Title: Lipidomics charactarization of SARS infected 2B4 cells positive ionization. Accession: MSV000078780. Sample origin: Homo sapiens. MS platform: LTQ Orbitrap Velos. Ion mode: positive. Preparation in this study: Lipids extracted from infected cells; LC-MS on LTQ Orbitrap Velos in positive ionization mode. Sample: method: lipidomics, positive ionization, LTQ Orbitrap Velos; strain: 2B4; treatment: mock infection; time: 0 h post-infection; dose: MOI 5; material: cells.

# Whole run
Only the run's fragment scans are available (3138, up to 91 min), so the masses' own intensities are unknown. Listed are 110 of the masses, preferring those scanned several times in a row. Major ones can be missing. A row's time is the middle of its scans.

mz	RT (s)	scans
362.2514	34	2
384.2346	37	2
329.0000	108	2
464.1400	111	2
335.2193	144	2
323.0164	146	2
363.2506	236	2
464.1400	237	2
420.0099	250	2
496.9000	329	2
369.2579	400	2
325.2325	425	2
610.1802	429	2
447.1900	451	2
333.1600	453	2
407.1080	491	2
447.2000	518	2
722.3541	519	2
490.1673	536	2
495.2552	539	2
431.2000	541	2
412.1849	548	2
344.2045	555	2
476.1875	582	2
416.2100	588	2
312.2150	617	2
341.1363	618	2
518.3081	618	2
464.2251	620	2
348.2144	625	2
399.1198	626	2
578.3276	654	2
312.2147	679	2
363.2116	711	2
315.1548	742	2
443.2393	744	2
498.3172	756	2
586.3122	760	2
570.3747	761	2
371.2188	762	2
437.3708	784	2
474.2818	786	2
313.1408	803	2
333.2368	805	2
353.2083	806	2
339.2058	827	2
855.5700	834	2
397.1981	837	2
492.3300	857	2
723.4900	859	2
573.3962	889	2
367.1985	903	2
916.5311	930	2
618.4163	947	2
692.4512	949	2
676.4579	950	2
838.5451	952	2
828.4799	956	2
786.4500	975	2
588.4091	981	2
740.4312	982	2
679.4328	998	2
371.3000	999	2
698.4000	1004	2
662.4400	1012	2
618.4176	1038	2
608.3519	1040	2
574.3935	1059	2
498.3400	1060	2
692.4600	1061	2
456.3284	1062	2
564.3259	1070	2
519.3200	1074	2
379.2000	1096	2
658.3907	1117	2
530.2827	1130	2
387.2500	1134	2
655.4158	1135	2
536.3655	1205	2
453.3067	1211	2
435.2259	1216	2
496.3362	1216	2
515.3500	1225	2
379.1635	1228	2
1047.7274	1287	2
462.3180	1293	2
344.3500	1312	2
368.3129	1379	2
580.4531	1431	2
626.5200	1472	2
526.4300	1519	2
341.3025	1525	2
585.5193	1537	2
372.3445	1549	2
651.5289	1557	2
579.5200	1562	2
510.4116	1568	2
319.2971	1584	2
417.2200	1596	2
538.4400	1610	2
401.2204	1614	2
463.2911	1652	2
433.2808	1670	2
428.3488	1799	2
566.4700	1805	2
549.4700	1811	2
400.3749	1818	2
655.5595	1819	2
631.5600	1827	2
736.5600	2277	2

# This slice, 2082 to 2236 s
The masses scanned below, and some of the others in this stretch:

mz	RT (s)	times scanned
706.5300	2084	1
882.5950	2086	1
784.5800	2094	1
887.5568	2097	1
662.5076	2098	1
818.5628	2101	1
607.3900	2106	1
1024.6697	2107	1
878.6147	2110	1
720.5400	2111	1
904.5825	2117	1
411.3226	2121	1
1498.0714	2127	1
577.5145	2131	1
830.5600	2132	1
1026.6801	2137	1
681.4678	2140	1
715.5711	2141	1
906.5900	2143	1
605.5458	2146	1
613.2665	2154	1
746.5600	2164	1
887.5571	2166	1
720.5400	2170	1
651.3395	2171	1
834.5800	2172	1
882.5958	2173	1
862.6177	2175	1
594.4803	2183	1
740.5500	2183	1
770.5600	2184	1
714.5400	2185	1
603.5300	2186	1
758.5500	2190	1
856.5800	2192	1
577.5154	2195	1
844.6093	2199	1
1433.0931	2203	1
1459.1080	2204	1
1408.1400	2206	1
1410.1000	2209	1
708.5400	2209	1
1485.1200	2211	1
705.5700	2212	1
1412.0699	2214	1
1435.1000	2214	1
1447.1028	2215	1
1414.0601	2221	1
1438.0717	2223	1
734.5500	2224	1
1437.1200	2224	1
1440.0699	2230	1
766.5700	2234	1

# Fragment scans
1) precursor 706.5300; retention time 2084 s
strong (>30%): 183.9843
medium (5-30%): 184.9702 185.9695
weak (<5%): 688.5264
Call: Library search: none. Candidate ion formulas, none certain: C36H78NNaO8P+, score 0.16.

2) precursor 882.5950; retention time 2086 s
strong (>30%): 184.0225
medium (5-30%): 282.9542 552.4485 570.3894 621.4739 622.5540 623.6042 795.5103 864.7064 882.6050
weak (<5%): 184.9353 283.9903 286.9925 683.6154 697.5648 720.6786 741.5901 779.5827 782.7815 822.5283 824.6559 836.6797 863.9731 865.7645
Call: A weak lead: PC 44:10, C52H84NO8P, [M+H]+.
Peak assignments: 184.0225: C7H6NO5+; 552.4485: C33H63NO3P+; 622.5540: C42H72NO2+; 795.5103: C47H74NO7P+•; 882.6050: C52H85NO8P+ precursor

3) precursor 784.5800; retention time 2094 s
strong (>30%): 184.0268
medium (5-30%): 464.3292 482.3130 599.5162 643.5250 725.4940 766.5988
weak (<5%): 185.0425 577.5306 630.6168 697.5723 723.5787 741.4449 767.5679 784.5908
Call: Ion formula probably C44H83NO8P+. A better scan would help confirm this.
Peak assignments: 184.0268: C8H9O3P+•; 599.5162: C43H67O+; 643.5250: C41H71O5+

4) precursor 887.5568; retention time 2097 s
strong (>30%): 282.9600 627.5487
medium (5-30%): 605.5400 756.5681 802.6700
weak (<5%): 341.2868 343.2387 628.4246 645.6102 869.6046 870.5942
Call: A weak lead: PI 38:4, C47H83O13P, [M+H]+. A better scan would help confirm this.

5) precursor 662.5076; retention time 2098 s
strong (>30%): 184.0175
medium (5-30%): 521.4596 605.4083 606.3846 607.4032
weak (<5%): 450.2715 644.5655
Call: Ion formula probably C36H73NO7P+. A better scan would help confirm this.

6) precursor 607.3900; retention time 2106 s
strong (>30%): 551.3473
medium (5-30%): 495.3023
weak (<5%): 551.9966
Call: Ion formula probably C38H56O4P+. A better scan would help confirm this.

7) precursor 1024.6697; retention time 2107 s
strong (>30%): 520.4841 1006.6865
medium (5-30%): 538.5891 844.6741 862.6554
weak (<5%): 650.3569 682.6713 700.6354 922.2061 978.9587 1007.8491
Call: Ion formula probably C52H98NO18+. A better scan would help confirm this. Some main peaks are unassigned, so the spectrum may be mixed.

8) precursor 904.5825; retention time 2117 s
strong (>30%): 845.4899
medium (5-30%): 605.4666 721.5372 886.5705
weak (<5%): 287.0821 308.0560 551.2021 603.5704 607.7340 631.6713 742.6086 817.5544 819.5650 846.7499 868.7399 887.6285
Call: Ion formula probably C47H87NO13P+. A better scan would help confirm this. Some main peaks are unassigned, so the spectrum may be mixed.

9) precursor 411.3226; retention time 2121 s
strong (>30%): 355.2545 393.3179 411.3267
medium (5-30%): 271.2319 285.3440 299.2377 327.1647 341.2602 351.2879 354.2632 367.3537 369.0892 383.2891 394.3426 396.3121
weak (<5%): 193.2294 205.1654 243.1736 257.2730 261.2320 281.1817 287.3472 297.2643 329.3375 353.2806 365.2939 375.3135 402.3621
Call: Ion formula probably C28H43O2+. A better scan would help confirm this.

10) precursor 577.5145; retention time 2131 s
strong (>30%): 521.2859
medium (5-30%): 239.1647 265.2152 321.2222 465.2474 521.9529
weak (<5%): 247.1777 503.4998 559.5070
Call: Ion formula probably C37H69O4+. A better scan would help confirm this. Some main peaks are unassigned, so the spectrum may be mixed.

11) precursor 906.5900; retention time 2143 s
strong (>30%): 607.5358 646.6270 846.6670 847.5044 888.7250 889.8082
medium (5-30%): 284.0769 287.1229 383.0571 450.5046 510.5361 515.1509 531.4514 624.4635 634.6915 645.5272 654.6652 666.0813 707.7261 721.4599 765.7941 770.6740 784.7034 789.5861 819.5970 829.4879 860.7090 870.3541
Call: Ion formula probably C47H87NO13P+. What was isolated is the M+2 isotope of that ion.

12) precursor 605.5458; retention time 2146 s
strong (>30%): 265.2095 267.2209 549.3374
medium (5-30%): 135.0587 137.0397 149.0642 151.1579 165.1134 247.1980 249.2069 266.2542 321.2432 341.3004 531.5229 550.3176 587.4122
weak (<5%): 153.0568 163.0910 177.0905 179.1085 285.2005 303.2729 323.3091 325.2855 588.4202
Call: Ion formula probably C39H73O4+. A better scan would help confirm this.

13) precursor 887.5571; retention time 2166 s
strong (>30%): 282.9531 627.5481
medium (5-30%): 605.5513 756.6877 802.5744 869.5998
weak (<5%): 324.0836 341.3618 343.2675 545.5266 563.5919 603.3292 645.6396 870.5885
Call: The ion is C45H85NaO13P+. A better scan would help confirm this.

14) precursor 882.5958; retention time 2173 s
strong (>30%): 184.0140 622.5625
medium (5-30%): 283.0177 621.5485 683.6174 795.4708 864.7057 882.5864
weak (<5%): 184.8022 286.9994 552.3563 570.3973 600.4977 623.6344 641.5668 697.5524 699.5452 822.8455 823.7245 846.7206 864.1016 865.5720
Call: A weak lead: PC 44:10, C52H84NO8P, [M+H]+. A better scan would help confirm this.
Peak assignments: 184.0140: C7H7NO3P+; 882.5864: C52H85NO8P+ precursor

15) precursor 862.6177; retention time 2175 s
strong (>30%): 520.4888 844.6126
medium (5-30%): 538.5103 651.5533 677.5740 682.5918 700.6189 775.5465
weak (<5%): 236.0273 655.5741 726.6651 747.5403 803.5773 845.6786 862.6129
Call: Likely the lipid Hex2Cer 34:1;O2 (C46H87NO13, [M+H]+). A better scan would help confirm this.
Peak assignments: 651.5533: C40H75O6+; 682.5918: C41H80NO6+; 844.6126: C46H86NO12+ loss of H2O; 862.6129: C46H88NO13+ precursor

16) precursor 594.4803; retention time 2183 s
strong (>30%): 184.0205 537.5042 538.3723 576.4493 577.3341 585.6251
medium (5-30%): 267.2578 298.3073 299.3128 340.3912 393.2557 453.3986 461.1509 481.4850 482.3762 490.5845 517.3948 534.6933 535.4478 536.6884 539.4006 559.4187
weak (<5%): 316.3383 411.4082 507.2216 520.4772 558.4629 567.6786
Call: The ion is C32H69NO6P+. A better scan would help confirm this.

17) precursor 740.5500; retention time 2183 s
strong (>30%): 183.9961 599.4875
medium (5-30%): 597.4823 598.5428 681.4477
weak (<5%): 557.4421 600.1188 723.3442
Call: Ion formula probably C42H79NO7P+. A better scan would help confirm this.
Peak assignments: 599.4875: C38H65NO4+•

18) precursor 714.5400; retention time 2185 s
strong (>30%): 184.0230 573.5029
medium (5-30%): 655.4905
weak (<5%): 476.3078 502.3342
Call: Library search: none. Candidate ion formulas, none certain: C40H77NO7P+, score 0.31.

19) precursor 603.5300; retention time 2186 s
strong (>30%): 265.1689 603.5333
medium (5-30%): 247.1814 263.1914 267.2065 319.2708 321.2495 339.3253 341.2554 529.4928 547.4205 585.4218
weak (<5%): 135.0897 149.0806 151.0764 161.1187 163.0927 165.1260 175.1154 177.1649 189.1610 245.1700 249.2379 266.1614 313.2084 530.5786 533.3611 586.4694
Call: Ion formula probably C39H71O4+. Some main peaks are unassigned, so the spectrum may be mixed.

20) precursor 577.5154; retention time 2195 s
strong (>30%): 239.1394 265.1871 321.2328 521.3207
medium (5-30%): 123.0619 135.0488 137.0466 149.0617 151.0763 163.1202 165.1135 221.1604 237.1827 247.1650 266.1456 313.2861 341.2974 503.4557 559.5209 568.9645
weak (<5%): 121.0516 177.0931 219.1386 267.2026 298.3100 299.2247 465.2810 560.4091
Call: The ion is C37H69O4+. A better scan would help confirm this.

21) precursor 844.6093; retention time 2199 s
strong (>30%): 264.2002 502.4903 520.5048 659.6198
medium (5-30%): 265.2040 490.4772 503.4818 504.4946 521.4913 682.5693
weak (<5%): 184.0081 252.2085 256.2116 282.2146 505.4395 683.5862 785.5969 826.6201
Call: Ion formula probably C46H86NO12+. A better scan would help confirm this.

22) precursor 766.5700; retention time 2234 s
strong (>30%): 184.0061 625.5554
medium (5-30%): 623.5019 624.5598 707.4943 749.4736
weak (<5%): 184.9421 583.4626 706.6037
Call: Ion formula probably C44H81NO7P+.
Peak assignments: 623.5019: C41H67O4+; 707.4943: C41H72O7P+ loss of C3H9N

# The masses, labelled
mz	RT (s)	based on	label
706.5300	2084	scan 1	unlabelled
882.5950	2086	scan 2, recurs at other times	tentatively PC 44:10, C52H84NO8P [M+H]+ (perhaps background, or a peak's tail)
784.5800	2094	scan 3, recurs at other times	tentatively C44H83NO8P+ (perhaps background, or a peak's tail)
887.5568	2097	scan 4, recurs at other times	tentatively PI 38:4, C47H83O13P [M+H]+ (perhaps background, or a peak's tail)
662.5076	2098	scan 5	tentatively C36H73NO7P+
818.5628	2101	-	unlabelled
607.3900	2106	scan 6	tentatively C38H56O4P+
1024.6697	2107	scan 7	tentatively C52H98NO18+ (the spectrum may be mixed)
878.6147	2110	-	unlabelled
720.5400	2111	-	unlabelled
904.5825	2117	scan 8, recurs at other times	tentatively C47H87NO13P+ (the spectrum may be mixed) (perhaps background, or a peak's tail)
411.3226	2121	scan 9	tentatively C28H43O2+
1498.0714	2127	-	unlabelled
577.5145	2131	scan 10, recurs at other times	tentatively C37H69O4+ (the spectrum may be mixed) (perhaps background, or a peak's tail)
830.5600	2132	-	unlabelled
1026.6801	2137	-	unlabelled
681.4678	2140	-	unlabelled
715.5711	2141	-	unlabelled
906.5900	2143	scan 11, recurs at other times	perhaps an isotope peak of C47H87NO13P+ (perhaps background, or a peak's tail)
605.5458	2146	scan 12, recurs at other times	tentatively C39H73O4+ (perhaps background, or a peak's tail)
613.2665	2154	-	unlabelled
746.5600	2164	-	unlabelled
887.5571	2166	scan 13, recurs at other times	probably C45H85NaO13P+ (perhaps background, or a peak's tail)
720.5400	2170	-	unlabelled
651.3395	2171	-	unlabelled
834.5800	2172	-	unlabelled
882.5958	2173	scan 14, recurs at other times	tentatively PC 44:10, C52H84NO8P [M+H]+ (perhaps background, or a peak's tail)
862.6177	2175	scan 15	likely Hex2Cer 34:1;O2, C46H87NO13 [M+H]+
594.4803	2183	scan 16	probably C32H69NO6P+
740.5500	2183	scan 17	tentatively C42H79NO7P+
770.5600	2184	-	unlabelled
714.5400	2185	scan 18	unlabelled
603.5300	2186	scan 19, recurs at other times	tentatively C39H71O4+ (the spectrum may be mixed) (perhaps background, or a peak's tail)
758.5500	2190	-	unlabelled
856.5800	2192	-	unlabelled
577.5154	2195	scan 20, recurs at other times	probably C37H69O4+ (perhaps background, or a peak's tail)
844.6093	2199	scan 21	tentatively C46H86NO12+
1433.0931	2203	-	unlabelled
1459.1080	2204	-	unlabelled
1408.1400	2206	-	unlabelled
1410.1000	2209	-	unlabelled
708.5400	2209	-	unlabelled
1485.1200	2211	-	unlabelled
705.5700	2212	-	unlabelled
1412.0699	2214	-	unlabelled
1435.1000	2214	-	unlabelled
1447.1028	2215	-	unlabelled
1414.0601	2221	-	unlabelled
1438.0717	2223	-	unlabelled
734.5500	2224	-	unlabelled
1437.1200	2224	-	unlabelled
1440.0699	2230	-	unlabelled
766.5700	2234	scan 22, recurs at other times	tentatively C44H81NO7P+ (perhaps background, or a peak's tail)